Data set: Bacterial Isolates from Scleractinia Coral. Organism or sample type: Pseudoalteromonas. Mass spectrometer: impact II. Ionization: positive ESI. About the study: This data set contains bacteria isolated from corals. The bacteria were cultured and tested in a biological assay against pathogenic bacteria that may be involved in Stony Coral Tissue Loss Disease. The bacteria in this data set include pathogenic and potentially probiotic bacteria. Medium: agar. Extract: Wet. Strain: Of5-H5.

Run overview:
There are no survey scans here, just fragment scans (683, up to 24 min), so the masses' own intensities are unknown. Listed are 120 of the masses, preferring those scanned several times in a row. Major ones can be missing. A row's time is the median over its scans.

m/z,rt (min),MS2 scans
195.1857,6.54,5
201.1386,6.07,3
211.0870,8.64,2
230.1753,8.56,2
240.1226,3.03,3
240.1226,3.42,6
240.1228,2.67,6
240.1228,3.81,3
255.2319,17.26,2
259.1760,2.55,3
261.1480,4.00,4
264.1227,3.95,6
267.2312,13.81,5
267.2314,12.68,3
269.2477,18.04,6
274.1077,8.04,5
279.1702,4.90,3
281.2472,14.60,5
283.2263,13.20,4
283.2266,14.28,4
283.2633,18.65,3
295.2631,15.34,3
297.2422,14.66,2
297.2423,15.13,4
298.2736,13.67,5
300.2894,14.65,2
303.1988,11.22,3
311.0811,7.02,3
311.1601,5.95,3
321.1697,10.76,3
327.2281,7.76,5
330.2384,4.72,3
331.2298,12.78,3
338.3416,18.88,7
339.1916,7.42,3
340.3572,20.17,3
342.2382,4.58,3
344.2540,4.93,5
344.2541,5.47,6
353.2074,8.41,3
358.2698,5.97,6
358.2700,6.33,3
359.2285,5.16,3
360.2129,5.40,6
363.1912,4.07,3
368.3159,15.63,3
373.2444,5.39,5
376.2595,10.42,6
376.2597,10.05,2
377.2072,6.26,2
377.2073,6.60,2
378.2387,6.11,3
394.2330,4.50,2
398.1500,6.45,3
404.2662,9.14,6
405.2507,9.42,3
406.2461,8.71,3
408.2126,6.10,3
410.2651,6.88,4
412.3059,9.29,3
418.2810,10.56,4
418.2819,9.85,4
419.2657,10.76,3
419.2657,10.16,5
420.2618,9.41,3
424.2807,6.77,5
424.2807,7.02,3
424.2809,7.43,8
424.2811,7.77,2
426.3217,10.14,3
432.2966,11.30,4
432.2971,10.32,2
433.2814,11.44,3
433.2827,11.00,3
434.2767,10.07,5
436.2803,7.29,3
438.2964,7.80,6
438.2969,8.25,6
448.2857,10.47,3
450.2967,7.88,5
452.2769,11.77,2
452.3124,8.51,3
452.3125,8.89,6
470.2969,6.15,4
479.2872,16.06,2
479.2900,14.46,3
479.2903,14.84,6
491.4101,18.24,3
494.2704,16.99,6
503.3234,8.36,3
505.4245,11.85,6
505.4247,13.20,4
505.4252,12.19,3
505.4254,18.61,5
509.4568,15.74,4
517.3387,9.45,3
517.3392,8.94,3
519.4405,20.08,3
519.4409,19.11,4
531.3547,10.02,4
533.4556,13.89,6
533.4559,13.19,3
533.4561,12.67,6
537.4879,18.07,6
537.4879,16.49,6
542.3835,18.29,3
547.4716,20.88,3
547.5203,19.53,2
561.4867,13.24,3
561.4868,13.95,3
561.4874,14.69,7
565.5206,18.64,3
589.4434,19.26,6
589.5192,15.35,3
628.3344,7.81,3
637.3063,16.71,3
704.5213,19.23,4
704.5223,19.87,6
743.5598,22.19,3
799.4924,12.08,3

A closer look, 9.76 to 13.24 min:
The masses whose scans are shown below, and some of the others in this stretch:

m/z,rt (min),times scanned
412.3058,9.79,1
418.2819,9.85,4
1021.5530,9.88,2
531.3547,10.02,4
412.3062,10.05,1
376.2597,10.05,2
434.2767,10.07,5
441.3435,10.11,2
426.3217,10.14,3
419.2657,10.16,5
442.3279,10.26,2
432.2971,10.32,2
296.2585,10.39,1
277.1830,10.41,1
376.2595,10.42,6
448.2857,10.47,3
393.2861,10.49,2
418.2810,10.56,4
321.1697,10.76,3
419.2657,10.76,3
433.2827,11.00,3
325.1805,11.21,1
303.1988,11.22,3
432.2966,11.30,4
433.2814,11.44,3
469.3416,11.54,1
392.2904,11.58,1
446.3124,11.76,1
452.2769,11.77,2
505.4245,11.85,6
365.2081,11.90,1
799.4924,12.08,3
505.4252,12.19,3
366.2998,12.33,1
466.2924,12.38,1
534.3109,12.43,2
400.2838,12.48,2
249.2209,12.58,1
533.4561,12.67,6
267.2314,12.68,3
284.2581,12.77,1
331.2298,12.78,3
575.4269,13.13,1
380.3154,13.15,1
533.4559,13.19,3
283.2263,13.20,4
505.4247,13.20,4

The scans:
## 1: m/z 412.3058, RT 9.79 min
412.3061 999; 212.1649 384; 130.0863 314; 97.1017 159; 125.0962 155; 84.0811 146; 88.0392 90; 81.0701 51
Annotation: Formula candidates: C23H42NO5+ 0.87. If right, neutral C23H41NO5, [M+H]+. Assuming C23H42NO5+: assigned ions: 212.1649 C12H22NO2+, 130.0863 C6H12NO2+, 125.0962 C8H13O+, 97.1017 C7H13+, 88.0392 C3H6NO2+, 84.0811 C5H10N+, 81.0701 C6H9+. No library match.

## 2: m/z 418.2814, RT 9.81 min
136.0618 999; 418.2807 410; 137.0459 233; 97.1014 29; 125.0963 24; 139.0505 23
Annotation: Ion C22H36N5O3+, likely [M+H]+ of C22H35N5O3; structure open. (p = 0.81).
Ranked candidates for C22H35N5O3 [M+H]+:
O=C(O)CCCCCCCCCCCCCCCC(=O)Nc1ncnc2nc[nH]c12 (in silico), p=0.16
CCCCCCCCCCCC(=O)Nc1ncnc2c1ncn2C1CCC(CO)O1, p=0.07
not listed, p=0.77
Peak formulas, by exact mass:
136.0618 C5H6N5+
137.0459 C5H5N4O+
418.2807 C22H36N5O3+ (precursor)

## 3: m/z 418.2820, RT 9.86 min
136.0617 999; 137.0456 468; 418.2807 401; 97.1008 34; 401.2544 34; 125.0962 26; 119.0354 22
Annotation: Ion C22H36N5O3+, likely [M+H]+ of C22H35N5O3; structure open. (p = 0.81).
Ranked candidates for C22H35N5O3 [M+H]+:
O=C(O)CCCCCCCCCCCCCCCC(=O)Nc1ncnc2nc[nH]c12 (in silico), p=0.16
CCCCCCCCCCCC(=O)Nc1ncnc2c1ncn2C1CCC(CO)O1, p=0.07
not listed, p=0.77
Peak formulas, by exact mass:
136.0617 C5H6N5+
137.0456 C5H5N4O+
418.2807 C22H36N5O3+ (precursor)

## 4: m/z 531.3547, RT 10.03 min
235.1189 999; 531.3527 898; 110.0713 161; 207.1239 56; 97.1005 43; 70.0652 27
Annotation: Formula candidates: C29H47N4O5+ 0.09. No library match.

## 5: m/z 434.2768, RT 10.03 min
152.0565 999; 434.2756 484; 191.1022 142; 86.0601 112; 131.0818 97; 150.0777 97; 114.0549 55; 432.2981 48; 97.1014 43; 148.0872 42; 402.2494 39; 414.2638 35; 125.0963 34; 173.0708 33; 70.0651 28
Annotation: Ion C22H36N5O4+, likely [M+H]+ of C22H35N5O4; structure open. (p = 0.74).
Ranked candidates for C22H35N5O4 [M+H]+:
O=C(O)CCCCCCCCCCCCCCCC(=O)Nc1nc2[nH]cnc2c(=O)[nH]1 (in silico), p=0.19
not listed, p=0.81
Peak formulas, by exact mass:
86.0601 C4H8NO+
97.1014 C7H13+
114.0549 C5H8NO2+
131.0818 C5H11N2O2+
148.0872 C8H10N3+
150.0777 C6H8N5+
152.0565 C5H6N5O+
191.1022 C7H15N2O4+
434.2756 C22H36N5O4+ (precursor)

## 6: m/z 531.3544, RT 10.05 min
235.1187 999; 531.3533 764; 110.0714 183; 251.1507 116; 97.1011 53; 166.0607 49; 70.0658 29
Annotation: By mass alone: 97.1011 C7H13+. Formula candidates: C29H47N4O5+ 0.10. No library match.

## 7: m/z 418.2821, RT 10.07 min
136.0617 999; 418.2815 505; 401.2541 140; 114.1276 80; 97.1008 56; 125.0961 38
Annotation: Ion C22H36N5O3+, likely [M+H]+ of C22H35N5O3; structure open. (p = 0.74).
Peak formulas, by exact mass:
97.1008 C7H13+
114.1276 C7H16N+
136.0617 C5H6N5+
401.2541 C22H33N4O3+ loss of NH3
418.2815 C22H36N5O3+ (precursor)

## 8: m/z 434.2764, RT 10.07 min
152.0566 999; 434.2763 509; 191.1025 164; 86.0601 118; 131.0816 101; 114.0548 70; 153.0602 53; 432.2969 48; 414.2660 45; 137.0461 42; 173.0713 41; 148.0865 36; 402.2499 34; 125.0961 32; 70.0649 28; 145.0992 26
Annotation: Ion C22H36N5O4+, likely [M+H]+ of C22H35N5O4; structure open. (p = 0.74).
Ranked candidates for C22H35N5O4 [M+H]+:
O=C(O)CCCCCCCCCCCCCCCC(=O)Nc1nc2[nH]cnc2c(=O)[nH]1 (in silico), p=0.19
not listed, p=0.81
Peak formulas, by exact mass:
86.0601 C4H8NO+
114.0548 C5H8NO2+
131.0816 C5H11N2O2+
137.0461 C5H5N4O+
152.0566 C5H6N5O+
173.0713 C10H9N2O+
191.1025 C7H15N2O4+
434.2763 C22H36N5O4+ (precursor)

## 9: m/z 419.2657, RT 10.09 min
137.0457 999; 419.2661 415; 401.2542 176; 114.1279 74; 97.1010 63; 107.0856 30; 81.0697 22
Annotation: Losses from the precursor: H2O to 401.2542. Formula candidates: C22H35N4O4+ 0.66. If right, neutral C22H34N4O4, [M+H]+. Assuming C22H35N4O4+: fragment formulas: 401.2542 C22H33N4O3+, 137.0457 C5H5N4O+, 114.1279 C7H16N+, 97.1010 C7H13+. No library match.

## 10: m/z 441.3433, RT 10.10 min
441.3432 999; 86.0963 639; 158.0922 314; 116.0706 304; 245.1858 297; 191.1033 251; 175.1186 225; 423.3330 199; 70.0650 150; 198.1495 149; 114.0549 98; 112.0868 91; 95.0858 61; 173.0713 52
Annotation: Ion C23H45N4O4+, likely [M+H]+ of C23H44N4O4; structure open. (p = 0.71).
Ranked candidates for C23H44N4O4 [M+H]+:
CCCCCCCCCCCCCCC(=O)CC(=O)NC(CCCNC(=N)N)C(=O)O (in silico), p=0.07
CCCCCCCCCCCCCCCC(=O)C(=O)NC(CCCNC(=N)N)C(=O)O (in silico), p=0.05
not listed, p=0.88
Peak formulas, by exact mass:
70.0650 C4H8N+
86.0963 C5H12N+
95.0858 C7H11+
112.0868 C5H10N3+
114.0549 C5H8NO2+
116.0706 C5H10NO2+
158.0922 C6H12N3O2+
173.0713 C10H9N2O+
175.1186 C6H15N4O2+
191.1033 C7H15N2O4+
198.1495 C11H20NO2+
245.1858 C12H25N2O3+
423.3330 C23H43N4O3+ loss of H2O
441.3432 C23H45N4O4+ (precursor)

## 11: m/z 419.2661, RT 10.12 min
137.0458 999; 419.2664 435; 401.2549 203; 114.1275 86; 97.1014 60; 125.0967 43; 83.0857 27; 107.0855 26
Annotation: Losses from the precursor: H2O to 401.2549. By mass alone: 114.1275 C7H16N+, 97.1014 C7H13+. Formula candidates: C22H35N4O4+ 0.48. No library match.

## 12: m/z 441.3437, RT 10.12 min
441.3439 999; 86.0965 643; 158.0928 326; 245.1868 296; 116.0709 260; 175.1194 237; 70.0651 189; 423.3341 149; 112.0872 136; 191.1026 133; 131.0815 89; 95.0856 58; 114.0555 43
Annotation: Ion C23H45N4O4+, likely [M+H]+ of C23H44N4O4; structure open. (p = 0.71).
Ranked candidates for C23H44N4O4 [M+H]+:
CCCCCCCCCCCCCCC(=O)CC(=O)NC(CCCNC(=N)N)C(=O)O (in silico), p=0.07
CCCCCCCCCCCCCCCC(=O)C(=O)NC(CCCNC(=N)N)C(=O)O (in silico), p=0.05
not listed, p=0.88
Peak formulas, by exact mass:
70.0651 C4H8N+
86.0965 C5H12N+
95.0856 C7H11+
112.0872 C5H10N3+
114.0555 C5H8NO2+
116.0709 C5H10NO2+
131.0815 C5H11N2O2+
158.0928 C6H12N3O2+
175.1194 C6H15N4O2+
191.1026 C7H15N2O4+
245.1868 C12H25N2O3+
423.3341 C23H43N4O3+ loss of H2O
441.3439 C23H45N4O4+ (precursor)

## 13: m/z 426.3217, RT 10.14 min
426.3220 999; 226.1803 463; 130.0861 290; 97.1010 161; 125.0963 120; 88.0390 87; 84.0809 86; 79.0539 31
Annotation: Formula candidates: C24H44NO5+ 0.89. Assuming C24H44NO5+: fragments: 226.1803 C13H24NO2+, 130.0861 C6H12NO2+, 125.0963 C8H13O+, 97.1010 C7H13+, 88.0390 C3H6NO2+, 84.0809 C5H10N+, 79.0539 C6H7+. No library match.

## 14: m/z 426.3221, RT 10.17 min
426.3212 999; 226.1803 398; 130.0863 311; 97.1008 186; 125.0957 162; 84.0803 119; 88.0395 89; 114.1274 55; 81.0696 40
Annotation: Formula candidates: C24H44NO5+ 0.86. Assuming C24H44NO5+: peaks explained: 226.1803 C13H24NO2+, 130.0863 C6H12NO2+, 125.0957 C8H13O+, 114.1274 C7H16N+, 97.1008 C7H13+, 88.0395 C3H6NO2+, 84.0803 C5H10N+, 81.0696 C6H9+. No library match.

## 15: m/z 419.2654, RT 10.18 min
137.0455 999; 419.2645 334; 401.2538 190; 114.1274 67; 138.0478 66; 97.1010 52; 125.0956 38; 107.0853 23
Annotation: Losses from the precursor: H2O to 401.2538. By mass alone: 114.1274 C7H16N+, 97.1010 C7H13+. Formula candidates: C22H35N4O4+ 0.46. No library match.

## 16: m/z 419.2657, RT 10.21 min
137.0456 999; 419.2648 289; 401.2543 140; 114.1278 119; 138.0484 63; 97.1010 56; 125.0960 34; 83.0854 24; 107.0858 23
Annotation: Losses from the precursor: H2O to 401.2543. By mass alone: 114.1278 C7H16N+, 97.1010 C7H13+. Formula candidates: C22H35N4O4+ 0.42. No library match.

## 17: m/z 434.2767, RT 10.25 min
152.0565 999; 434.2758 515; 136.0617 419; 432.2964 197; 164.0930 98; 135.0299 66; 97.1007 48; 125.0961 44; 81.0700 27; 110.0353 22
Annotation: Ion C22H36N5O4+, likely [M+H]+ of C22H35N5O4; structure open. (p = 0.74).
Ranked candidates for C22H35N5O4 [M+H]+:
O=C(O)CCCCCCCCCCCCCCCC(=O)Nc1nc2[nH]cnc2c(=O)[nH]1 (in silico), p=0.17
not listed, p=0.83
Peak formulas, by exact mass:
97.1007 C7H13+
125.0961 C8H13O+
135.0299 C5H3N4O+
136.0617 C5H6N5+
152.0565 C5H6N5O+
164.0930 C7H10N5+
434.2758 C22H36N5O4+ (precursor)

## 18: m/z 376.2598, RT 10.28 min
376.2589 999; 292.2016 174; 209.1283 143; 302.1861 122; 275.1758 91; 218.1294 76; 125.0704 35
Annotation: [M+H]+ of C21H33N3O3; best candidate, uncertain: CC(C)(C)C(=O)Nc1cc(NC(=O)C(C)(C)C)cc(NC(=O)C(C)(C)C)c1. (p = 0.68). Class: Benzene and substituted derivatives.
Ranked candidates for C21H33N3O3 [M+H]+:
CC(C)(C)C(=O)Nc1cc(NC(=O)C(C)(C)C)cc(NC(=O)C(C)(C)C)c1, p=0.68
not listed, p=0.32
Peak formulas, by exact mass:
125.0704 C6H9N2O+
209.1283 C11H17N2O2+
218.1294 C12H16N3O+
275.1758 C16H23N2O2+
292.2016 C16H26N3O2+ loss of C5H8O
302.1861 C17H24N3O2+ loss of C4H10O
376.2589 C21H34N3O3+ (precursor)

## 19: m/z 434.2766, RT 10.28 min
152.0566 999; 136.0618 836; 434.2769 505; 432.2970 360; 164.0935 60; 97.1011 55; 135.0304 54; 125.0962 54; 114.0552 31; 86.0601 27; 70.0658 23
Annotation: Ion C22H36N5O4+, likely [M+H]+ of C22H35N5O4; structure open. (p = 0.74).
Ranked candidates for C22H35N5O4 [M+H]+:
O=C(O)CCCCCCCCCCCCCCCC(=O)Nc1nc2[nH]cnc2c(=O)[nH]1 (in silico), p=0.17
not listed, p=0.83
Peak formulas, by exact mass:
97.1011 C7H13+
125.0962 C8H13O+
135.0304 C5H3N4O+
136.0618 C5H6N5+
152.0566 C5H6N5O+
164.0935 C7H10N5+
434.2769 C22H36N5O4+ (precursor)

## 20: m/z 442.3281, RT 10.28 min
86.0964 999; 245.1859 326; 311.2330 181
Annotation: Best ion formula, uncertain: C23H44N3O5+. (p = 0.59).
Peak formulas, by exact mass:
86.0964 C5H12N+
245.1859 C12H25N2O3+
311.2330 C17H31N2O3+

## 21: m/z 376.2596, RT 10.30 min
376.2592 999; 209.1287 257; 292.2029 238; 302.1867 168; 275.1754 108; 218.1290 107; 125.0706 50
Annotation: [M+H]+ of C21H33N3O3; best candidate, uncertain: CC(C)(C)C(=O)Nc1cc(NC(=O)C(C)(C)C)cc(NC(=O)C(C)(C)C)c1. (p = 0.68). Class: Benzene and substituted derivatives.
Ranked candidates for C21H33N3O3 [M+H]+:
CC(C)(C)C(=O)Nc1cc(NC(=O)C(C)(C)C)cc(NC(=O)C(C)(C)C)c1, p=0.68
not listed, p=0.32
Peak formulas, by exact mass:
125.0706 C6H9N2O+
209.1287 C11H17N2O2+
218.1290 C12H16N3O+
275.1754 C16H23N2O2+
292.2029 C16H26N3O2+ loss of C5H8O
302.1867 C17H24N3O2+ loss of C4H10O
376.2592 C21H34N3O3+ (precursor)

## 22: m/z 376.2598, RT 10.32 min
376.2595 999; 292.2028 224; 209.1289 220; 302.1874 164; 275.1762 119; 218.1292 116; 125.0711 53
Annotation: [M+H]+ of C21H33N3O3; best candidate, uncertain: CC(C)(C)C(=O)Nc1cc(NC(=O)C(C)(C)C)cc(NC(=O)C(C)(C)C)c1. (p = 0.68). Class: Benzene and substituted derivatives.
Ranked candidates for C21H33N3O3 [M+H]+:
CC(C)(C)C(=O)Nc1cc(NC(=O)C(C)(C)C)cc(NC(=O)C(C)(C)C)c1, p=0.68
not listed, p=0.32
Peak formulas, by exact mass:
125.0711 C6H9N2O+
209.1289 C11H17N2O2+
218.1292 C12H16N3O+
275.1762 C16H23N2O2+
292.2028 C16H26N3O2+ loss of C5H8O
376.2595 C21H34N3O3+ (precursor)

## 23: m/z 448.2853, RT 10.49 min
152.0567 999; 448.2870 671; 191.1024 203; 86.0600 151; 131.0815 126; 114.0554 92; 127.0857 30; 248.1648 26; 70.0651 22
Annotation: By mass alone: 114.0554 C5H8NO2+, 86.0600 C4H8NO+. No confident formula. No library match.

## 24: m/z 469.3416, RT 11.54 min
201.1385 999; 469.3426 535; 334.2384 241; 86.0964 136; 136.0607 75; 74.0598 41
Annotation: Best ion formula, uncertain: C29H45N2O3+. (p = 0.50).
Peak formulas, by exact mass:
74.0598 C3H8NO+
86.0964 C5H12N+
201.1385 C13H17N2+
334.2384 C20H32NO3+
469.3426 C29H45N2O3+ (precursor)

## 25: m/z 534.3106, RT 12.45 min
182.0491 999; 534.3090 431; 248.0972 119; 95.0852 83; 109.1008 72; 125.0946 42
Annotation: By mass alone: 109.1008 C8H13+, 95.0852 C7H11+. No confident formula. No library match.

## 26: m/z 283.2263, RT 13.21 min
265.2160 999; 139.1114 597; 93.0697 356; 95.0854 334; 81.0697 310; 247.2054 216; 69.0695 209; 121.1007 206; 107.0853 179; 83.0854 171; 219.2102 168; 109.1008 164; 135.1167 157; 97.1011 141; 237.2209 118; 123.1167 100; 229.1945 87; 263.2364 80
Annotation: Tentatively the lipid FA 17:2;O (C17H30O3, [M+H]+). (p = 0.50).
Peak formulas, by exact mass:
69.0695 C5H9+
81.0697 C6H9+
83.0854 C6H11+
93.0697 C7H9+
95.0854 C7H11+
97.1011 C7H13+
107.0853 C8H11+
109.1008 C8H13+
121.1007 C9H13+
123.1167 C9H15+
135.1167 C10H15+
139.1114 C9H15O+
219.2102 C16H27+ loss of CH2O2 + H2O
229.1945 C17H25+ loss of 3 H2O
237.2209 C16H29O+ loss of CH2O2
247.2054 C17H27O+ loss of 2 H2O
265.2160 C17H29O2+ loss of H2O

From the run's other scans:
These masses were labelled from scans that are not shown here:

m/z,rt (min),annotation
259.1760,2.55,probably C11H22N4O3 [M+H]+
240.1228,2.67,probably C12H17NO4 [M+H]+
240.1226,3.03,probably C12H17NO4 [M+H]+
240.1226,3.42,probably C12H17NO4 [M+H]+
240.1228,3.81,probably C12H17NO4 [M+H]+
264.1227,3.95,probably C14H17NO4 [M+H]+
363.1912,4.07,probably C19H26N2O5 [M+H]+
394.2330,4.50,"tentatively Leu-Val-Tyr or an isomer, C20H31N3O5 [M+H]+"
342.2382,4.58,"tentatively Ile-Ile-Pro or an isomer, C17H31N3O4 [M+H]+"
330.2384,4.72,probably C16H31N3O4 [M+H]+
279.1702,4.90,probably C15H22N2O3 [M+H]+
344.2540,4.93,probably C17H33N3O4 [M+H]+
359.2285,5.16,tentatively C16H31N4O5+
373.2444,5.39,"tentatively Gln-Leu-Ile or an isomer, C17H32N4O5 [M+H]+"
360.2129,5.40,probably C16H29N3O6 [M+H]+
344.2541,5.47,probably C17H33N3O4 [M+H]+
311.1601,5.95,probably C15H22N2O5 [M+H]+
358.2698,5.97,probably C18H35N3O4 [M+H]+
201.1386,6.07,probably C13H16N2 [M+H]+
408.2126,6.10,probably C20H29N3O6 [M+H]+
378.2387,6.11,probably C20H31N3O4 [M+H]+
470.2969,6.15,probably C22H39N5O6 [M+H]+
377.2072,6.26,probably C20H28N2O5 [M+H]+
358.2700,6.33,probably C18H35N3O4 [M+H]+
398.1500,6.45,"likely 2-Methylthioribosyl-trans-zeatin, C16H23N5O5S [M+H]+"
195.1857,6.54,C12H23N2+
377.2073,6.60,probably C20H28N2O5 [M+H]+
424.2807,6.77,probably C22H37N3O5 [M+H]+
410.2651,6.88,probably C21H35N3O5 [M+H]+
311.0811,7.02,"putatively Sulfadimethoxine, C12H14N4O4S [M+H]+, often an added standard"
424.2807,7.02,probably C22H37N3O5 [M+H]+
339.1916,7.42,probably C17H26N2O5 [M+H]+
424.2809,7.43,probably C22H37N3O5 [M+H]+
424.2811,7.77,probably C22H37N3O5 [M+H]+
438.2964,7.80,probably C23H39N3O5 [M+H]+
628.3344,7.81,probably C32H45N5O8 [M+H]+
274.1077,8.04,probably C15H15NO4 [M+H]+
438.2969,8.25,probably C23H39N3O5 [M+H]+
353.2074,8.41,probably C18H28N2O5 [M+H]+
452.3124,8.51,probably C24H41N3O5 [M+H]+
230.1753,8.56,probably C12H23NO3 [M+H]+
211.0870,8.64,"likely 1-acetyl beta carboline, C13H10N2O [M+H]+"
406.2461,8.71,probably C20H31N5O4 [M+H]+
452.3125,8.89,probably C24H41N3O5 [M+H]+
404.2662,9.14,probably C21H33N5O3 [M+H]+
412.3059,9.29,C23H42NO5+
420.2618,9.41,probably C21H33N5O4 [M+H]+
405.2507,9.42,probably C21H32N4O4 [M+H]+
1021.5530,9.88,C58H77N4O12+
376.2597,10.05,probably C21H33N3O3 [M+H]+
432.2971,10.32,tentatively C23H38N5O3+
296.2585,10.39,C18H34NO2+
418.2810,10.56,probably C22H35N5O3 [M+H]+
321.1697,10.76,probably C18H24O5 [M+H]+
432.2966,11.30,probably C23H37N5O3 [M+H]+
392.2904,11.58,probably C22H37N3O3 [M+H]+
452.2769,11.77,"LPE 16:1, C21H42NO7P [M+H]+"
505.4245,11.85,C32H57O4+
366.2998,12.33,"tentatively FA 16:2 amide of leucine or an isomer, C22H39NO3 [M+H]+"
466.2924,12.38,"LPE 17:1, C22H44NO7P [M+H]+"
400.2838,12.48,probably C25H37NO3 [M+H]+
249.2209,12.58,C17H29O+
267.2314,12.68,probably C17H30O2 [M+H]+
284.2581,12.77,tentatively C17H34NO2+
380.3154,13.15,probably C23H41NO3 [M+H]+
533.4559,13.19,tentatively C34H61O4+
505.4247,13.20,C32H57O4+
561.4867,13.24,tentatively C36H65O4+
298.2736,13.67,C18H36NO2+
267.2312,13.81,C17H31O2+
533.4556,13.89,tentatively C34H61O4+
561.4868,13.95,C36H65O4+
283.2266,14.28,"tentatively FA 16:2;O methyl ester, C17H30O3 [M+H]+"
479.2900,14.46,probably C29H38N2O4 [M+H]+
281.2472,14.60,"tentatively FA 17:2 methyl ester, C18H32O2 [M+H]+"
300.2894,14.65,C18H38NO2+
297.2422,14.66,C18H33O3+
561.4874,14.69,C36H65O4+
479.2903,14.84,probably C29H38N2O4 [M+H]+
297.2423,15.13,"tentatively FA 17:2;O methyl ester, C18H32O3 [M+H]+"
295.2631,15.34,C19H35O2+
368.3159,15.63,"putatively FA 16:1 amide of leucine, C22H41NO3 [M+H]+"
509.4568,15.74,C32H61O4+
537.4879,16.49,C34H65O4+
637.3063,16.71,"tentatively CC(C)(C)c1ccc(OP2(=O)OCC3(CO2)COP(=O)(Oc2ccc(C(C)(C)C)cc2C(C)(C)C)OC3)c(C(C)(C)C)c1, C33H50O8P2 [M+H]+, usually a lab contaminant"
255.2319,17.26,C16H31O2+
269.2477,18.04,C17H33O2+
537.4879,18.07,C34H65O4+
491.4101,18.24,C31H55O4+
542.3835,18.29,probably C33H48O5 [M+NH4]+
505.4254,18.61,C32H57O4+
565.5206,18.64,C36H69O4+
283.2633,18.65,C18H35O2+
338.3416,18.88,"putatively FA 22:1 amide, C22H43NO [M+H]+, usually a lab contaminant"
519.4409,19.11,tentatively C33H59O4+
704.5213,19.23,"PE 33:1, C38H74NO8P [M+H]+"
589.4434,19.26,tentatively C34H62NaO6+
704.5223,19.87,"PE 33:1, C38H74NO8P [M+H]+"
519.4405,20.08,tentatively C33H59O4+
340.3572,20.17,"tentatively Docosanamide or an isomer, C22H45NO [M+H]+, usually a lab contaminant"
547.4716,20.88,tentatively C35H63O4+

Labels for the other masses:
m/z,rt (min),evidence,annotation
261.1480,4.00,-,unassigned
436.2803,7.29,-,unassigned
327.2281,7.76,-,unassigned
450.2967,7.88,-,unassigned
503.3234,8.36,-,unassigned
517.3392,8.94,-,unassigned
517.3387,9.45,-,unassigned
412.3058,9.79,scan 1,unassigned
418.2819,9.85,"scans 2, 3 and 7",probably C22H35N5O3 [M+H]+
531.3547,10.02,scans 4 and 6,unassigned
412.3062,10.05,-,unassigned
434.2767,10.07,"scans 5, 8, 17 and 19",probably C22H35N5O4 [M+H]+
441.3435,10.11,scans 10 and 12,probably C23H44N4O4 [M+H]+
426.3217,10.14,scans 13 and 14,unassigned
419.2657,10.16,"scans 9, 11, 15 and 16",unassigned
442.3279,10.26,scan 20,tentatively C23H44N3O5+
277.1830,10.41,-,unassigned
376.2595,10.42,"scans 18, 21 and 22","tentatively CC(C)(C)C(=O)Nc1cc(NC(=O)C(C)(C)C)cc(NC(=O)C(C)(C)C)c1, C21H33N3O3 [M+H]+, usually a lab contaminant"
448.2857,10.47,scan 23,unassigned
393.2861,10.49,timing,"probably [M+NH4]+ of the molecule that gives 376.2595 (C21H33N3O3), usually a lab contaminant"
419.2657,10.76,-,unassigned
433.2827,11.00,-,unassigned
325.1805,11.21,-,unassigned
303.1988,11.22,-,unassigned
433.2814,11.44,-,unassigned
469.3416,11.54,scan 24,tentatively C29H45N2O3+
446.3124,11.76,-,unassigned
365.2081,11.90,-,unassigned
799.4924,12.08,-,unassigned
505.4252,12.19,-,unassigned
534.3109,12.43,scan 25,unassigned
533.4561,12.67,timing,probably [2M+H]+ of the molecule that gives 267.2314 (C17H30O2)
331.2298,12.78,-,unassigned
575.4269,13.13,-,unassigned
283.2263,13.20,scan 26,"tentatively FA 17:2;O, C17H30O3 [M+H]+"
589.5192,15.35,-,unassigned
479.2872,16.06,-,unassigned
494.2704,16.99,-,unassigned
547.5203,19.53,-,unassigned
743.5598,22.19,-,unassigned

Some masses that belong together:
- At 10.42 min, 2 masses probably come from one molecule, tentatively CC(C)(C)C(=O)Nc1cc(NC(=O)C(C)(C)C)cc(NC(=O)C(C)(C)C)c1 (C21H33N3O3), usually a lab contaminant: 376.2595 [M+H]+ and 393.2861 [M+NH4]+.
- At 12.68 min, 2 masses probably come from one molecule, C17H30O2: 267.2314 [M+H]+ and 533.4561 [2M+H]+.